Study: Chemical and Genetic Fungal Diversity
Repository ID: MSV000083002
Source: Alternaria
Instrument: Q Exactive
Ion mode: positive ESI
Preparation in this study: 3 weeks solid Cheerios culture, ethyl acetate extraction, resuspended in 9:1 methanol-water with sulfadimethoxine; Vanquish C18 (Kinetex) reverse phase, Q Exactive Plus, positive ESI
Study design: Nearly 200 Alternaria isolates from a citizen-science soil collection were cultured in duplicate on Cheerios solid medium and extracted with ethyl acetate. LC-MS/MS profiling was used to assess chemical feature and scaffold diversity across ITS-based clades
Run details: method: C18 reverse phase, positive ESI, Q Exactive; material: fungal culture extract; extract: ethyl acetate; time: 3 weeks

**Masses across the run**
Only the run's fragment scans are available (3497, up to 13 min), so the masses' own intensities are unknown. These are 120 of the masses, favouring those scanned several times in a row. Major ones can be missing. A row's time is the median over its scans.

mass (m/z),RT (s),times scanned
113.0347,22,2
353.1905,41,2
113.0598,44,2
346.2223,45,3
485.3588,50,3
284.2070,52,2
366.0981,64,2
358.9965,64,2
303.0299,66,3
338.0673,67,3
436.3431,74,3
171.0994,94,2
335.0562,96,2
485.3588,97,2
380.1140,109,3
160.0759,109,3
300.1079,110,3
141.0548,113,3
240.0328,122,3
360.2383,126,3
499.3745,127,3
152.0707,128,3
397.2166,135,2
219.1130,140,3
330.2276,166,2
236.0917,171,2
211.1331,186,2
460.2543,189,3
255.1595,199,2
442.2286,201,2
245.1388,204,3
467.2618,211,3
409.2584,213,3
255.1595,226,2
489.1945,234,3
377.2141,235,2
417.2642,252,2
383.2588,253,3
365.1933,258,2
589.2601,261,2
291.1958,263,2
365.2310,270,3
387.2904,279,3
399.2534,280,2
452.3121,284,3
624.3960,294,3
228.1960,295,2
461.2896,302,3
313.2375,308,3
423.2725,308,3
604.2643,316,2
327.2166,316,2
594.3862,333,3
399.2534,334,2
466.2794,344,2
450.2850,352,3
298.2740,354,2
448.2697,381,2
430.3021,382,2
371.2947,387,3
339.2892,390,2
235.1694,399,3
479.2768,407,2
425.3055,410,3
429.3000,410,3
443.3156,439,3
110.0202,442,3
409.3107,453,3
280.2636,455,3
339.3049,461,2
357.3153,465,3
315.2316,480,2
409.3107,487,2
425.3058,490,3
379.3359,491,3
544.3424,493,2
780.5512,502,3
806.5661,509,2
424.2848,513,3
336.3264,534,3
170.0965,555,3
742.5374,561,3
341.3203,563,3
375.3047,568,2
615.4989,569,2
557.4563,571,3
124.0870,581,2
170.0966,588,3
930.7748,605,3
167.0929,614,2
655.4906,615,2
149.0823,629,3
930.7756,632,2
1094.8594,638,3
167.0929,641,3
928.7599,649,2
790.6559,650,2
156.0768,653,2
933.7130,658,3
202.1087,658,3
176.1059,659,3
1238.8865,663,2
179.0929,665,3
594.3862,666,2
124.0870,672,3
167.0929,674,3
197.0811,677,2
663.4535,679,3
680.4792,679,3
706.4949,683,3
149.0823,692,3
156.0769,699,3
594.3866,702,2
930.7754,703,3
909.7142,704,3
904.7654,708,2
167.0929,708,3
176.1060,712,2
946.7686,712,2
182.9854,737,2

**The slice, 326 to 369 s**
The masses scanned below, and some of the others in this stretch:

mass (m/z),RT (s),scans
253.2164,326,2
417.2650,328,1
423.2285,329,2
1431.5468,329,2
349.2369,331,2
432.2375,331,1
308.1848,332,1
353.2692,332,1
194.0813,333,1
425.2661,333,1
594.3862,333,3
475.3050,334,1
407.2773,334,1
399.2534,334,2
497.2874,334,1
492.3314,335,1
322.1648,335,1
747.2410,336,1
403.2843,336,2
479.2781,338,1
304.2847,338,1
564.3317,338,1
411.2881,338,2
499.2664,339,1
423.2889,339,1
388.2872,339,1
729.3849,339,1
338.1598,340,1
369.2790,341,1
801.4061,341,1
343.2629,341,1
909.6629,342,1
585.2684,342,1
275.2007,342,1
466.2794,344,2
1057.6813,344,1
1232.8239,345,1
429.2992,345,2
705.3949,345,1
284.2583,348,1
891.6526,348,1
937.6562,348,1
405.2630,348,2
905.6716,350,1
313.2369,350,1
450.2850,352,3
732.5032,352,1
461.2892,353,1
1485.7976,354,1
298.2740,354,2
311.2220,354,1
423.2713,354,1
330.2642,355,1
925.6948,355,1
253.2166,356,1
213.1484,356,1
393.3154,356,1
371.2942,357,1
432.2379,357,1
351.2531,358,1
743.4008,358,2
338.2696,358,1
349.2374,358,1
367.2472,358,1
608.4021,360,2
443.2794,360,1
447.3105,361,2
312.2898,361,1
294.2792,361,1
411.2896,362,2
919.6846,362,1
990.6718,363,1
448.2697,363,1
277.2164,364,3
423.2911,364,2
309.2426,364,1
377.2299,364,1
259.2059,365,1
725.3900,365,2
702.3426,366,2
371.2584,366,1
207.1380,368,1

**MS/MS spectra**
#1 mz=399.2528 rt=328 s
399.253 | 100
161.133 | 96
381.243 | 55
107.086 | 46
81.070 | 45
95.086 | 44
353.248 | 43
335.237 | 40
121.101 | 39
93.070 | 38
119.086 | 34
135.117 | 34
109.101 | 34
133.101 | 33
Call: Level 3: related to the [M+H-H2O]+ ion of terpestacin, CC1=CCC2(C)C(=O)C(O)=C(C(C)CO)C2CC=C(C)C(O)CCC(C)=CCC1, with +O -H2 (+13.9793 Da). That gives C25H35O4+. Reads as CH2 oxidized to a carbonyl. Treat the relationship as a lead only.
Peaks:
- 81.070 = C6H9+
- 93.070 = C7H9+
- 95.086 = C7H11+
- 107.086 = C8H11+
- 109.101 = C8H13+
- 119.086 = C9H11+
- 135.117 = C10H15+
- 161.133 = C12H17+
- 381.243 = C25H33O3+ (H2O lost)
- 399.253 = C25H35O4+ (precursor)

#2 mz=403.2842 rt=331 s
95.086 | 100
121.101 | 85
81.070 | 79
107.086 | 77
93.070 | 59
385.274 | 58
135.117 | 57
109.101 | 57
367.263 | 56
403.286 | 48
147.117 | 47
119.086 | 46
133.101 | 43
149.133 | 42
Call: [M+H]+ of C25H38O4; best candidate, uncertain: terpestacin, CC1=CCC2(C)C(=O)C(O)=C(C(C)CO)C2CC=C(C)C(O)CCC(C)=CCC1.
Peaks:
- 81.070 = C6H9+
- 93.070 = C7H9+
- 95.086 = C7H11+
- 107.086 = C8H11+
- 109.101 = C8H13+
- 119.086 = C9H11+
- 135.117 = C10H15+
- 147.117 = C11H15+
- 149.133 = C11H17+
- 367.263 = C25H35O2+ (2 H2O lost)
- 385.274 = C25H37O3+ (H2O lost)
- 403.286 = C25H39O4+ (precursor)
Structure candidates for C25H38O4 [M+H]+, most likely first:
- terpestacin, CC1=CCC2(C)C(=O)C(O)=C(C(C)CO)C2CC=C(C)C(O)CCC(C)=CCC1: 0.51
- other: 0.49

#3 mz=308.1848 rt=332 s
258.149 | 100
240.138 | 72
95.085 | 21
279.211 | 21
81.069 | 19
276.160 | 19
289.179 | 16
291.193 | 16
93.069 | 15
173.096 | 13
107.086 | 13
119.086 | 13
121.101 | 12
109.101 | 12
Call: Tentative composition C17H26NO4+. A better scan would help confirm this.
Peaks:
- 81.069 = C6H9+
- 107.086 = C8H11+
- 109.101 = C8H13+ (C9H13NO4 lost)
- 119.086 = C9H11+ (C8H15NO4 lost)
- 173.096 = C12H13O+ (C5H13NO3 lost)
- 240.138 = C16H18NO+
- 258.149 = C16H20NO2+
- 276.160 = C16H22NO3+ (CH4O lost)

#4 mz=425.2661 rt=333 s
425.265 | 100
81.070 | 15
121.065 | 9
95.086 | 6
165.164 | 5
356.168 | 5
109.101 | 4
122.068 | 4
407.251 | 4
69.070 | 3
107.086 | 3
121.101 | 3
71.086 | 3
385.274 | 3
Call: Comes out with scan 2, and the two masses fit one molecule, C25H38O4, as [M+H]+ there and [M+Na]+ here. That would make the ion C25H38NaO4+.
Peaks:
- 69.070 = C5H9+
- 71.086 = C5H11+
- 81.070 = C6H9+
- 95.086 = C7H11+
- 107.086 = C8H11+
- 109.101 = C8H13+
- 121.065 = C8H9O+
- 165.164 = C12H21+
- 385.274 = C25H37O3+ (HNaO lost)
- 425.265 = C25H38NaO4+ (precursor)
Structure candidates for C25H38O4 [M+Na]+, most likely first:
- Oxprenoate, CCCC1CC2=CC(=O)CCC2(C)C2CCC3(C)C(CCC3(O)CCC(=O)O)C12: 0.21
- CC(C)=CC1CC(C)C2(CCC3(C)CC4C5C(=CCC32)COC5(O)CC4(C)O)O1: 0.12
- Drophiobolin A, CC1=CC(=O)C2C(C=O)=CCC3C(C)(CCC3(O)C(C)CCCC(C)(C)O)CC12: 0.09
- CC(C)=CC1CC(C)C2(CCC3(C)CC4C5C(=CCC32)C(O)OC5CC4(C)O)O1: 0.08
- CC(C)=CC1CC(C)C2(CCC3(C)CC4C(C(=O)CC4(C)O)C(CO)=CCC32)O1 (in silico): 0.03
- other: 0.47

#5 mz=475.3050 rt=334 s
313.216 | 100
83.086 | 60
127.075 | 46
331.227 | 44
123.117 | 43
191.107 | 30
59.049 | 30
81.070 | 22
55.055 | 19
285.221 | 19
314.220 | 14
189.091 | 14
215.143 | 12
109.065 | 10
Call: Likely formula C28H42O6 ([M+H]+, ion C28H43O6+).
Peaks:
- 55.055 = C4H7+
- 59.049 = C3H7O+
- 81.070 = C6H9+
- 83.086 = C6H11+
- 109.065 = C7H9O+
- 127.075 = C7H11O2+
- 189.091 = C12H13O2+
- 191.107 = C12H15O2+
- 215.143 = C15H19O+
- 285.221 = C20H29O+ (C8H14O5 lost)
- 313.216 = C21H29O2+ (C7H14O4 lost)
- 331.227 = C21H31O3+ (C7H12O3 lost)

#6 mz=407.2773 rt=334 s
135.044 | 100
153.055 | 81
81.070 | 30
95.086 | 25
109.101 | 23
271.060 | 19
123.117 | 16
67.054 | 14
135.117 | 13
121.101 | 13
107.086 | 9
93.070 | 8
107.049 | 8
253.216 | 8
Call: Likely formula C24H38O5 ([M+H]+, ion C24H39O5+).
Peaks:
- 67.054 = C5H7+
- 81.070 = C6H9+
- 93.070 = C7H9+
- 95.086 = C7H11+
- 107.049 = C7H7O+
- 107.086 = C8H11+
- 109.101 = C8H13+
- 135.044 = C8H7O2+
- 135.117 = C10H15+
- 153.055 = C8H9O3+
- 253.216 = C16H29O2+ (C8H10O3 lost)

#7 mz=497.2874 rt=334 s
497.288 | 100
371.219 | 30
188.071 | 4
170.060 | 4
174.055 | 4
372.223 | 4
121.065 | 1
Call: Comes out with scan 5, and together they fit one molecule, C28H42O6, as [M+H]+ there and [M+Na]+ here. That would make the ion C28H42NaO6+.
Peaks:
- 121.065 = C8H9O+
- 371.219 = C21H32NaO4+ (C7H10O2 lost)
- 497.288 = C28H42NaO6+ (precursor)

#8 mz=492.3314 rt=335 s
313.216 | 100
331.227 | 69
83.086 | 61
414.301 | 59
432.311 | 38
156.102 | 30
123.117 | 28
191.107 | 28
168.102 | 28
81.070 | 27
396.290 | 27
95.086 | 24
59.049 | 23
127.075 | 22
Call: Elutes with scan 5, and the two masses fit one molecule, C28H42O6, as [M+H]+ there and [M+NH4]+ here. The ion is then C28H46NO6+.
Peaks:
- 59.049 = C3H7O+
- 81.070 = C6H9+
- 83.086 = C6H11+
- 95.086 = C7H11+
- 127.075 = C7H11O2+
- 156.102 = C8H14NO2+
- 168.102 = C9H14NO2+
- 191.107 = C12H15O2+
- 313.216 = C21H29O2+ (C7H17NO4 lost)
- 331.227 = C21H31O3+ (C7H15NO3 lost)
- 396.290 = C26H38NO2+
- 414.301 = C26H40NO3+ (C2H6O3 lost)
- 432.311 = C26H42NO4+ (C2H4O2 lost)

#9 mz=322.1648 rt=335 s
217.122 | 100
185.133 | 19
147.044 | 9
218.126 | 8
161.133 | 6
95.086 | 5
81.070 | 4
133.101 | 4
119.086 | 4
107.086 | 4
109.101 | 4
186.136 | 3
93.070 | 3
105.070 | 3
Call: Tentative composition C17H24NO5+.
Peaks:
- 95.086 = C7H11+
- 147.044 = C9H7O2+ (C8H17NO3 lost)
- 161.133 = C12H17+ (C5H7NO5 lost)
- 185.133 = C14H17+ (C3H7NO5 lost)
- 217.122 = C14H17O2+ (C3H7NO3 lost)

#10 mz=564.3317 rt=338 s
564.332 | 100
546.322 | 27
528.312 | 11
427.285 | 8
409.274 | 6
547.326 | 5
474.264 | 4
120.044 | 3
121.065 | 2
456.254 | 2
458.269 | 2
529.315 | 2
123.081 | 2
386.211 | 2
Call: Tentative composition C34H46NO6+.
Peaks:
- 120.044 = C7H6NO+
- 121.065 = C8H9O+
- 123.081 = C8H11O+
- 386.211 = C26H28NO2+ (C8H18O4 lost)
- 409.274 = C27H37O3+ (C7H9NO3 lost)
- 427.285 = C27H39O4+ (C7H7NO2 lost)
- 458.269 = C30H36NO3+ (C4H10O3 lost)
- 474.264 = C30H36NO4+ (C4H10O2 lost)
- 528.312 = C34H42NO4+ (2 H2O lost)
- 546.322 = C34H44NO5+ (H2O lost)
- 564.332 = C34H46NO6+ (precursor)

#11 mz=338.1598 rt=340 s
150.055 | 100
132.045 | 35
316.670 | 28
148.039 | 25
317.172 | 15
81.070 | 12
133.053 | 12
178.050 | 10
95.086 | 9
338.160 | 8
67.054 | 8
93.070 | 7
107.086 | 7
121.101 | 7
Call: Likely formula C17H23NO6 ([M+H]+, ion C17H24NO6+).
Peaks:
- 67.054 = C5H7+
- 81.070 = C6H9+
- 93.070 = C7H9+
- 95.086 = C7H11+
- 107.086 = C8H11+
- 132.045 = C8H6NO+
- 133.053 = C8H7NO+•
- 148.039 = C8H6NO2+ (C9H18O4 lost)
- 150.055 = C8H8NO2+ (C9H16O4 lost)
- 178.050 = C9H8NO3+ (C8H16O3 lost)
- 338.160 = C17H24NO6+ (precursor)

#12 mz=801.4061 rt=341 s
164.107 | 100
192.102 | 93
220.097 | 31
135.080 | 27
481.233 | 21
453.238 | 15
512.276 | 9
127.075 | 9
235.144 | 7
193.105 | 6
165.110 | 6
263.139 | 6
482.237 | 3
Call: Small ions: 164.107 C10H14NO+, 135.080 C9H11O+, 127.075 C7H11O2+. No confident formula. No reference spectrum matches.

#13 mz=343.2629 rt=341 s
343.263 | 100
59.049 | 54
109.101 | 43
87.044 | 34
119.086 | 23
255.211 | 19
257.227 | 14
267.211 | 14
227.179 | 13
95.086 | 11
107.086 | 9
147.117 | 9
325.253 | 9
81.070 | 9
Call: Composition C23H35O2+; not identified further.
Peaks:
- 59.049 = C3H7O+
- 81.070 = C6H9+
- 87.044 = C4H7O2+
- 95.086 = C7H11+
- 107.086 = C8H11+
- 109.101 = C8H13+
- 119.086 = C9H11+
- 147.117 = C11H15+ (C12H20O2 lost)
- 227.179 = C17H23+ (C6H12O2 lost)
- 255.211 = C19H27+ (C4H8O2 lost)
- 257.227 = C19H29+ (C4H6O2 lost)
- 267.211 = C20H27+ (C3H8O2 lost)
- 325.253 = C23H33O+ (H2O lost)
- 343.263 = C23H35O2+ (precursor)

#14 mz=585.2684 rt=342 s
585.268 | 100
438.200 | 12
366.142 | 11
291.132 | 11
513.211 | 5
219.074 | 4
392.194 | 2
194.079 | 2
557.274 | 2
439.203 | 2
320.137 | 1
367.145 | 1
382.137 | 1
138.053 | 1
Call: Likely formula C31H38N4O6 ([M+Na]+, ion C31H38N4NaO6+).
Peaks:
- 138.053 = C5H9NNaO2+
- 194.079 = C8H13NNaO3+
- 219.074 = C9H12N2NaO3+
- 291.132 = C13H20N2NaO4+
- 320.137 = C17H19N3NaO2+
- 366.142 = C18H21N3NaO4+
- 382.137 = C18H21N3NaO5+
- 392.194 = C21H27N3NaO3+ (C10H11NO3 lost)
- 438.200 = C22H29N3NaO5+ (C9H9NO lost)
- 513.211 = C27H30N4NaO5+ (C4H8O lost)
- 557.274 = C30H38N4NaO5+ (CO lost)
- 585.268 = C31H38N4NaO6+ (precursor)

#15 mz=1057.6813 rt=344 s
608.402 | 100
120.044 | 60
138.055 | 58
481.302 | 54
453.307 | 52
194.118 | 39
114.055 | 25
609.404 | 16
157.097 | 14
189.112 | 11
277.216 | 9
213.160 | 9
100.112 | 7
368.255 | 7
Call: Small ions: 157.097 C7H13N2O2+, 138.055 C7H8NO2+, 114.055 C5H8NO2+, 100.112 C6H14N+. No confident formula. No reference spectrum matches.

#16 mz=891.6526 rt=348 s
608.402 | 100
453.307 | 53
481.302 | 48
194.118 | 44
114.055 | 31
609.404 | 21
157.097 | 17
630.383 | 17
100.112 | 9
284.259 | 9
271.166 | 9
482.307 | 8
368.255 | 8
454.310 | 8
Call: Small ions: 157.097 C7H13N2O2+, 114.055 C5H8NO2+, 100.112 C6H14N+. No confident formula. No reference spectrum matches.

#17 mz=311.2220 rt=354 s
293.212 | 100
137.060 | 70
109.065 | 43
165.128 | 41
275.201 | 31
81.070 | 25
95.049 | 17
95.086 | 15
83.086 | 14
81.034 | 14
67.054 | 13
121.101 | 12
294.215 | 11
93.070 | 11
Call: Composition C18H31O4+; not identified further.
Peaks:
- 67.054 = C5H7+
- 81.034 = C5H5O+
- 81.070 = C6H9+
- 83.086 = C6H11+
- 93.070 = C7H9+
- 95.049 = C6H7O+
- 95.086 = C7H11+
- 109.065 = C7H9O+
- 137.060 = C8H9O2+ (C10H22O2 lost)
- 165.128 = C11H17O+ (C7H14O3 lost)
- 275.201 = C18H27O2+ (2 H2O lost)
- 293.212 = C18H29O3+ (H2O lost)

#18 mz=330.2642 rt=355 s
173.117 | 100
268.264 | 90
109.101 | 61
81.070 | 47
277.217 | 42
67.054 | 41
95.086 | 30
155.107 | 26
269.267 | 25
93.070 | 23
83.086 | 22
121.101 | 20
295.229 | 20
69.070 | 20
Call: Composition C18H36NO4+; not identified further.
Peaks:
- 67.054 = C5H7+
- 69.070 = C5H9+
- 81.070 = C6H9+
- 83.086 = C6H11+
- 93.070 = C7H9+
- 95.086 = C7H11+
- 109.101 = C8H13+
- 155.107 = C9H15O2+ (C9H21NO2 lost)
- 173.117 = C9H17O3+ (C9H19NO lost)
- 268.264 = C17H34NO+ (CH2O3 lost)
- 277.217 = C18H29O2+ (2 H2O + NH3 lost)

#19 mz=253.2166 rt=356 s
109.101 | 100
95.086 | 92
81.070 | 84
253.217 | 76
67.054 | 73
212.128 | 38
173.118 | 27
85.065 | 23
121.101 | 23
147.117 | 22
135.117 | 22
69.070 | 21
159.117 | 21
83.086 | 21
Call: Composition C16H29O2+; not identified further.
Peaks:
- 67.054 = C5H7+ (C11H22O2 lost)
- 69.070 = C5H9+ (C11H20O2 lost)
- 81.070 = C6H9+ (C10H20O2 lost)
- 83.086 = C6H11+ (C10H18O2 lost)
- 85.065 = C5H9O+ (C11H20O lost)
- 95.086 = C7H11+ (C9H18O2 lost)
- 109.101 = C8H13+ (C8H16O2 lost)
- 135.117 = C10H15+ (C6H14O2 lost)
- 253.217 = C16H29O2+ (precursor)

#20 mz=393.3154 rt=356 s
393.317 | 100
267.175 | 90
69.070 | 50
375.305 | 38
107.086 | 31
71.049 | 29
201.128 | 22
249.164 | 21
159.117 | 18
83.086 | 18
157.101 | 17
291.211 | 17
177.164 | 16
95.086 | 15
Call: Composition C28H41O+; not identified further.
Peaks:
- 69.070 = C5H9+
- 71.049 = C4H7O+
- 83.086 = C6H11+
- 95.086 = C7H11+
- 107.086 = C8H11+
- 157.101 = C12H13+
- 159.117 = C12H15+
- 177.164 = C13H21+
- 201.128 = C14H17O+ (C14H24 lost)
- 249.164 = C19H21+ (C9H20O lost)
- 267.175 = C19H23O+ (C9H18 lost)
- 291.211 = C22H27+ (C6H14O lost)
- 375.305 = C28H39+ (H2O lost)
- 393.317 = C28H41O+ (precursor)

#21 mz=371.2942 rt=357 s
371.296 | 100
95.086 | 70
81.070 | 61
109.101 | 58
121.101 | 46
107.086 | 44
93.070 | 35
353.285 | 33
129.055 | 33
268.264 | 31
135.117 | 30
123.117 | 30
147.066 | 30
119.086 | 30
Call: Composition C25H39O2+; not identified further.
Peaks:
- 81.070 = C6H9+
- 93.070 = C7H9+
- 95.086 = C7H11+
- 107.086 = C8H11+
- 109.101 = C8H13+
- 119.086 = C9H11+
- 135.117 = C10H15+
- 353.285 = C25H37O+ (H2O lost)
- 371.296 = C25H39O2+ (precursor)

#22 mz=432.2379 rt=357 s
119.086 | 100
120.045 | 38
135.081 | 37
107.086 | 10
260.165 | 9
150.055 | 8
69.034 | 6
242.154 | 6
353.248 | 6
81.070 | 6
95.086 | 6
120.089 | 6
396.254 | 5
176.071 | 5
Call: Composition C24H34NO6+; not identified further.
Peaks:
- 69.034 = C4H5O+
- 81.070 = C6H9+
- 95.086 = C7H11+
- 107.086 = C8H11+
- 119.086 = C9H11+
- 135.081 = C9H11O+
- 150.055 = C8H8NO2+
- 176.071 = C10H10NO2+
- 242.154 = C16H20NO+ (C8H14O5 lost)
- 260.165 = C16H22NO2+ (C8H12O4 lost)

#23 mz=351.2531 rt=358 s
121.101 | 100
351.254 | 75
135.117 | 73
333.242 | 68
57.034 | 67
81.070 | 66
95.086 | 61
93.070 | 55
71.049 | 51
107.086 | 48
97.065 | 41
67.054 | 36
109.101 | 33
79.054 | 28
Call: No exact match. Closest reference: FA 18:3;O ([M+H]+ 295.2268), shifted by +56.0262 (+C3H4O). Formula C21H34O4, [M+H]+. Treat the relationship as a lead only.
Peaks:
- 57.034 = C3H5O+
- 67.054 = C5H7+
- 71.049 = C4H7O+
- 79.054 = C6H7+
- 81.070 = C6H9+
- 93.070 = C7H9+
- 95.086 = C7H11+
- 97.065 = C6H9O+
- 107.086 = C8H11+
- 109.101 = C8H13+
- 135.117 = C10H15+
- 333.242 = C21H33O3+ (H2O lost)
- 351.254 = C21H35O4+ (precursor)

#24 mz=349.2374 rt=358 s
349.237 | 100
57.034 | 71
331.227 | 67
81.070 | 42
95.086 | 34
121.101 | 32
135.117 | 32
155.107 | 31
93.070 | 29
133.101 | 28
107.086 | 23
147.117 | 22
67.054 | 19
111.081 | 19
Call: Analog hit: FA 18:2;O3 | [M+H-2H2O]+ | delta +56.0262 | +C3H4O. That gives C21H33O4+. The formula is firmer than the structure.
Peaks:
- 67.054 = C5H7+
- 81.070 = C6H9+
- 93.070 = C7H9+
- 95.086 = C7H11+
- 107.086 = C8H11+
- 111.081 = C7H11O+
- 135.117 = C10H15+
- 147.117 = C11H15+
- 331.227 = C21H31O3+ (H2O lost)
- 349.237 = C21H33O4+ (precursor)

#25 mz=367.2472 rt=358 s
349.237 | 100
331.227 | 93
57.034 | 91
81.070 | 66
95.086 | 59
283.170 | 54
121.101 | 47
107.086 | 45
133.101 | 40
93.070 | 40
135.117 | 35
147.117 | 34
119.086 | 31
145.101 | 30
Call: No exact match. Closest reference: FA 18:2;O3 ([M+H-H2O]+ 311.2217), shifted by +56.0262 (+C3H4O). Ion formula C21H35O5+. The scaffold is a hypothesis.
Peaks:
- 81.070 = C6H9+
- 93.070 = C7H9+
- 95.086 = C7H11+
- 107.086 = C8H11+
- 119.086 = C9H11+
- 135.117 = C10H15+
- 145.101 = C11H13+
- 147.117 = C11H15+
- 331.227 = C21H31O3+ (2 H2O lost)
- 349.237 = C21H33O4+ (H2O lost)

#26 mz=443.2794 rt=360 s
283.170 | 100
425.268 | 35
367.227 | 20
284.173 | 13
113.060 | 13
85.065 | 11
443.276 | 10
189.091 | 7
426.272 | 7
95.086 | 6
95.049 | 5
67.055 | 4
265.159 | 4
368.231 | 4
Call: Composition C27H39O5+; not identified further.
Peaks:
- 67.055 = C5H7+
- 85.065 = C5H9O+
- 95.049 = C6H7O+
- 95.086 = C7H11+
- 113.060 = C6H9O2+
- 189.091 = C12H13O2+
- 283.170 = C19H23O2+ (C8H16O3 lost)
- 367.227 = C24H31O3+ (C3H8O2 lost)
- 425.268 = C27H37O4+ (H2O lost)
- 443.276 = C27H39O5+ (precursor)

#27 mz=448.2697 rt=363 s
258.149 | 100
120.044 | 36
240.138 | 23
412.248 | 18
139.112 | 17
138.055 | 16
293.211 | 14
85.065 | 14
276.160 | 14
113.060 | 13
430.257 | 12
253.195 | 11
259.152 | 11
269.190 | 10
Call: Composition C25H38NO6+; not identified further.
Peaks:
- 85.065 = C5H9O+
- 113.060 = C6H9O2+
- 120.044 = C7H6NO+
- 138.055 = C7H8NO2+
- 139.112 = C9H15O+
- 240.138 = C16H18NO+
- 253.195 = C19H25+ (C6H13NO6 lost)
- 258.149 = C16H20NO2+ (C9H18O4 lost)
- 269.190 = C19H25O+ (C6H13NO5 lost)
- 276.160 = C16H22NO3+ (C9H16O3 lost)
- 293.211 = C18H29O3+ (C7H9NO3 lost)
- 412.248 = C25H34NO4+ (2 H2O lost)

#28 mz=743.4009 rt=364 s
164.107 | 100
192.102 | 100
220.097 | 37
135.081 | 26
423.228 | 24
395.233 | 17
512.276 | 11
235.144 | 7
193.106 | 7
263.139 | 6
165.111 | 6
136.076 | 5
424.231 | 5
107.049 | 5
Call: Tentative composition C42H55N4O8+.
Peaks:
- 107.049 = C7H7O+
- 135.081 = C9H11O+
- 136.076 = C8H10NO+
- 164.107 = C10H14NO+
- 192.102 = C11H14NO2+
- 220.097 = C12H14NO3+
- 235.144 = C13H19N2O2+
- 263.139 = C14H19N2O3+
- 395.233 = C24H31N2O3+
- 423.228 = C25H31N2O4+
- 512.276 = C28H38N3O6+

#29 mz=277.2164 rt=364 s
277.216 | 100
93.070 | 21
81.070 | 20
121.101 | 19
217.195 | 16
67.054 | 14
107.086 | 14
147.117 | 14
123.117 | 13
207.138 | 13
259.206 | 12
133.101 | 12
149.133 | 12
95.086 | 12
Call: Composition C18H29O2+; not identified further.
Peaks:
- 67.054 = C5H7+
- 81.070 = C6H9+ (C12H20O2 lost)
- 93.070 = C7H9+ (C11H20O2 lost)
- 95.086 = C7H11+ (C11H18O2 lost)
- 107.086 = C8H11+ (C10H18O2 lost)
- 147.117 = C11H15+ (C7H14O2 lost)
- 149.133 = C11H17+ (C7H12O2 lost)
- 207.138 = C13H19O2+ (C5H10 lost)
- 217.195 = C16H25+ (C2H4O2 lost)
- 259.206 = C18H27O+ (H2O lost)
- 277.216 = C18H29O2+ (precursor)

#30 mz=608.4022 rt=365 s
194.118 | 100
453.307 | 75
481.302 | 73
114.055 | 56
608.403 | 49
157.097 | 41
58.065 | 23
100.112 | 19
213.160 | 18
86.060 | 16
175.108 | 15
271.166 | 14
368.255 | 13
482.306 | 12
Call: Composition C31H54N5O7+; not identified further. Class: Peptidomimetics.
Peaks:
- 58.065 = C3H8N+
- 86.060 = C4H8NO+
- 100.112 = C6H14N+
- 114.055 = C5H8NO2+
- 157.097 = C7H13N2O2+
- 175.108 = C7H15N2O3+
- 194.118 = C11H16NO2+
- 213.160 = C11H21N2O2+
- 271.166 = C13H23N2O4+
- 368.255 = C19H34N3O4+
- 453.307 = C23H41N4O5+ (C8H13NO2 lost)
- 481.302 = C24H41N4O6+ (C7H13NO lost)
- 608.403 = C31H54N5O7+ (precursor)

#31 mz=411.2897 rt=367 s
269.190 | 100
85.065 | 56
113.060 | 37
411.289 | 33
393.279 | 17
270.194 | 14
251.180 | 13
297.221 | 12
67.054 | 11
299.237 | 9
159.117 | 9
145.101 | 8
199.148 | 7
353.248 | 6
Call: Composition C27H39O3+; not identified further. Class: Steroids and steroid derivatives.
Peaks:
- 67.054 = C5H7+
- 85.065 = C5H9O+
- 113.060 = C6H9O2+
- 145.101 = C11H13+
- 159.117 = C12H15+
- 199.148 = C15H19+
- 251.180 = C19H23+ (C8H16O3 lost)
- 269.190 = C19H25O+ (C8H14O2 lost)
- 297.221 = C21H29O+ (C6H10O2 lost)
- 299.237 = C21H31O+ (C6H8O2 lost)
- 353.248 = C24H33O2+ (C3H6O lost)
- 393.279 = C27H37O2+ (H2O lost)
- 411.289 = C27H39O3+ (precursor)

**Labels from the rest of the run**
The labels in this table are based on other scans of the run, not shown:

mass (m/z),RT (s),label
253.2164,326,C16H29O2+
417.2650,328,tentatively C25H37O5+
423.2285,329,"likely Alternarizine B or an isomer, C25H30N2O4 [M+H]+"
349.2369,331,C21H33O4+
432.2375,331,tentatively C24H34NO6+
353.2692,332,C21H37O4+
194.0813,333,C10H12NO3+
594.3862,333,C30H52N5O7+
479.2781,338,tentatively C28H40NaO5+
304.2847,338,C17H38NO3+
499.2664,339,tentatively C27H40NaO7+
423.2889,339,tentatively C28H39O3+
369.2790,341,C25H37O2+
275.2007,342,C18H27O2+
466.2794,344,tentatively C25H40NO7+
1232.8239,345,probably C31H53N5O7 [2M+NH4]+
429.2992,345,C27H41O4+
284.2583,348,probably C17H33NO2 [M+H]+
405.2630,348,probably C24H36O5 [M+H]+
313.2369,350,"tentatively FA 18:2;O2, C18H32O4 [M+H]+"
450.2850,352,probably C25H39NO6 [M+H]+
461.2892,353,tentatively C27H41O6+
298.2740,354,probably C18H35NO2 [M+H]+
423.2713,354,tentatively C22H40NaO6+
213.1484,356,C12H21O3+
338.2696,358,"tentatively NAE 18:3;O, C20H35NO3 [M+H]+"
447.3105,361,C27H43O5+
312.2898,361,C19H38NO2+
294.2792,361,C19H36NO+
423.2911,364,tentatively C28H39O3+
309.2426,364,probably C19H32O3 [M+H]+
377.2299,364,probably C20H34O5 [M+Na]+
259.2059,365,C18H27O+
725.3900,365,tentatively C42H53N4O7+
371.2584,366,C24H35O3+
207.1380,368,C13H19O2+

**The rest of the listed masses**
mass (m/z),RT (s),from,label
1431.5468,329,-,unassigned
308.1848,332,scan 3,tentatively C17H26NO4+
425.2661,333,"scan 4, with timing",probably [M+Na]+ of the molecule that gives 403.2843 (tentatively terpestacin)
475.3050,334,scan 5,probably C28H42O6 [M+H]+
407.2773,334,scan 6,probably C24H38O5 [M+H]+
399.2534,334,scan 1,C25H35O4+
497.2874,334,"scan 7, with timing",probably [M+Na]+ of the molecule that gives 475.3050 (C28H42O6)
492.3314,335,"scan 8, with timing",probably [M+NH4]+ of the molecule that gives 475.3050 (C28H42O6)
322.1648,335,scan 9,tentatively C17H24NO5+
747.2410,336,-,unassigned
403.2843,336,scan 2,"tentatively terpestacin, C25H38O4 [M+H]+"
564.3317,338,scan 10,tentatively C34H46NO6+
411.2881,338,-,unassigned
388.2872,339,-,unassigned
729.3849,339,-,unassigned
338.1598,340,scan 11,probably C17H23NO6 [M+H]+
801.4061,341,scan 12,unassigned
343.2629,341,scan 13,C23H35O2+
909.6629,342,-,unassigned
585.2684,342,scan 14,probably C31H38N4O6 [M+Na]+
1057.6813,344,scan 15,unassigned
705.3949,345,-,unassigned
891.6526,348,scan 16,unassigned
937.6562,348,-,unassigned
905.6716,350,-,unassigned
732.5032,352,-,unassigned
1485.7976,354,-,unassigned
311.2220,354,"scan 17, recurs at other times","C18H31O4+ (perhaps background, or a peak's tail)"
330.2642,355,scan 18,C18H36NO4+
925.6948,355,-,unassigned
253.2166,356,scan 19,C16H29O2+
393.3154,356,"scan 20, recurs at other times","C28H41O+ (perhaps background, or a peak's tail)"
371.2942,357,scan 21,C25H39O2+
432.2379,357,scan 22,C24H34NO6+
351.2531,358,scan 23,probably C21H34O4 [M+H]+
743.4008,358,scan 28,tentatively C42H55N4O8+
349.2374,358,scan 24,C21H33O4+
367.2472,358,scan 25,C21H35O5+
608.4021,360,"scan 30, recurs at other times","C31H54N5O7+ (perhaps background, or a peak's tail)"
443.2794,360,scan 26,C27H39O5+
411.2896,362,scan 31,C27H39O3+
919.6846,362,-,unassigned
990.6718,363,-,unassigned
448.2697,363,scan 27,C25H38NO6+
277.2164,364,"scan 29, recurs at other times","C18H29O2+ (perhaps background, or a peak's tail)"
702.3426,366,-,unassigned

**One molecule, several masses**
- At 334 s, 3 masses probably come from one molecule, C28H42O6: 475.3050 [M+H]+, 497.2874 [M+Na]+ and 492.3314 [M+NH4]+.
- At 336 s, 2 masses probably come from one molecule, tentatively terpestacin (C25H38O4): 403.2843 [M+H]+ and 425.2661 [M+Na]+.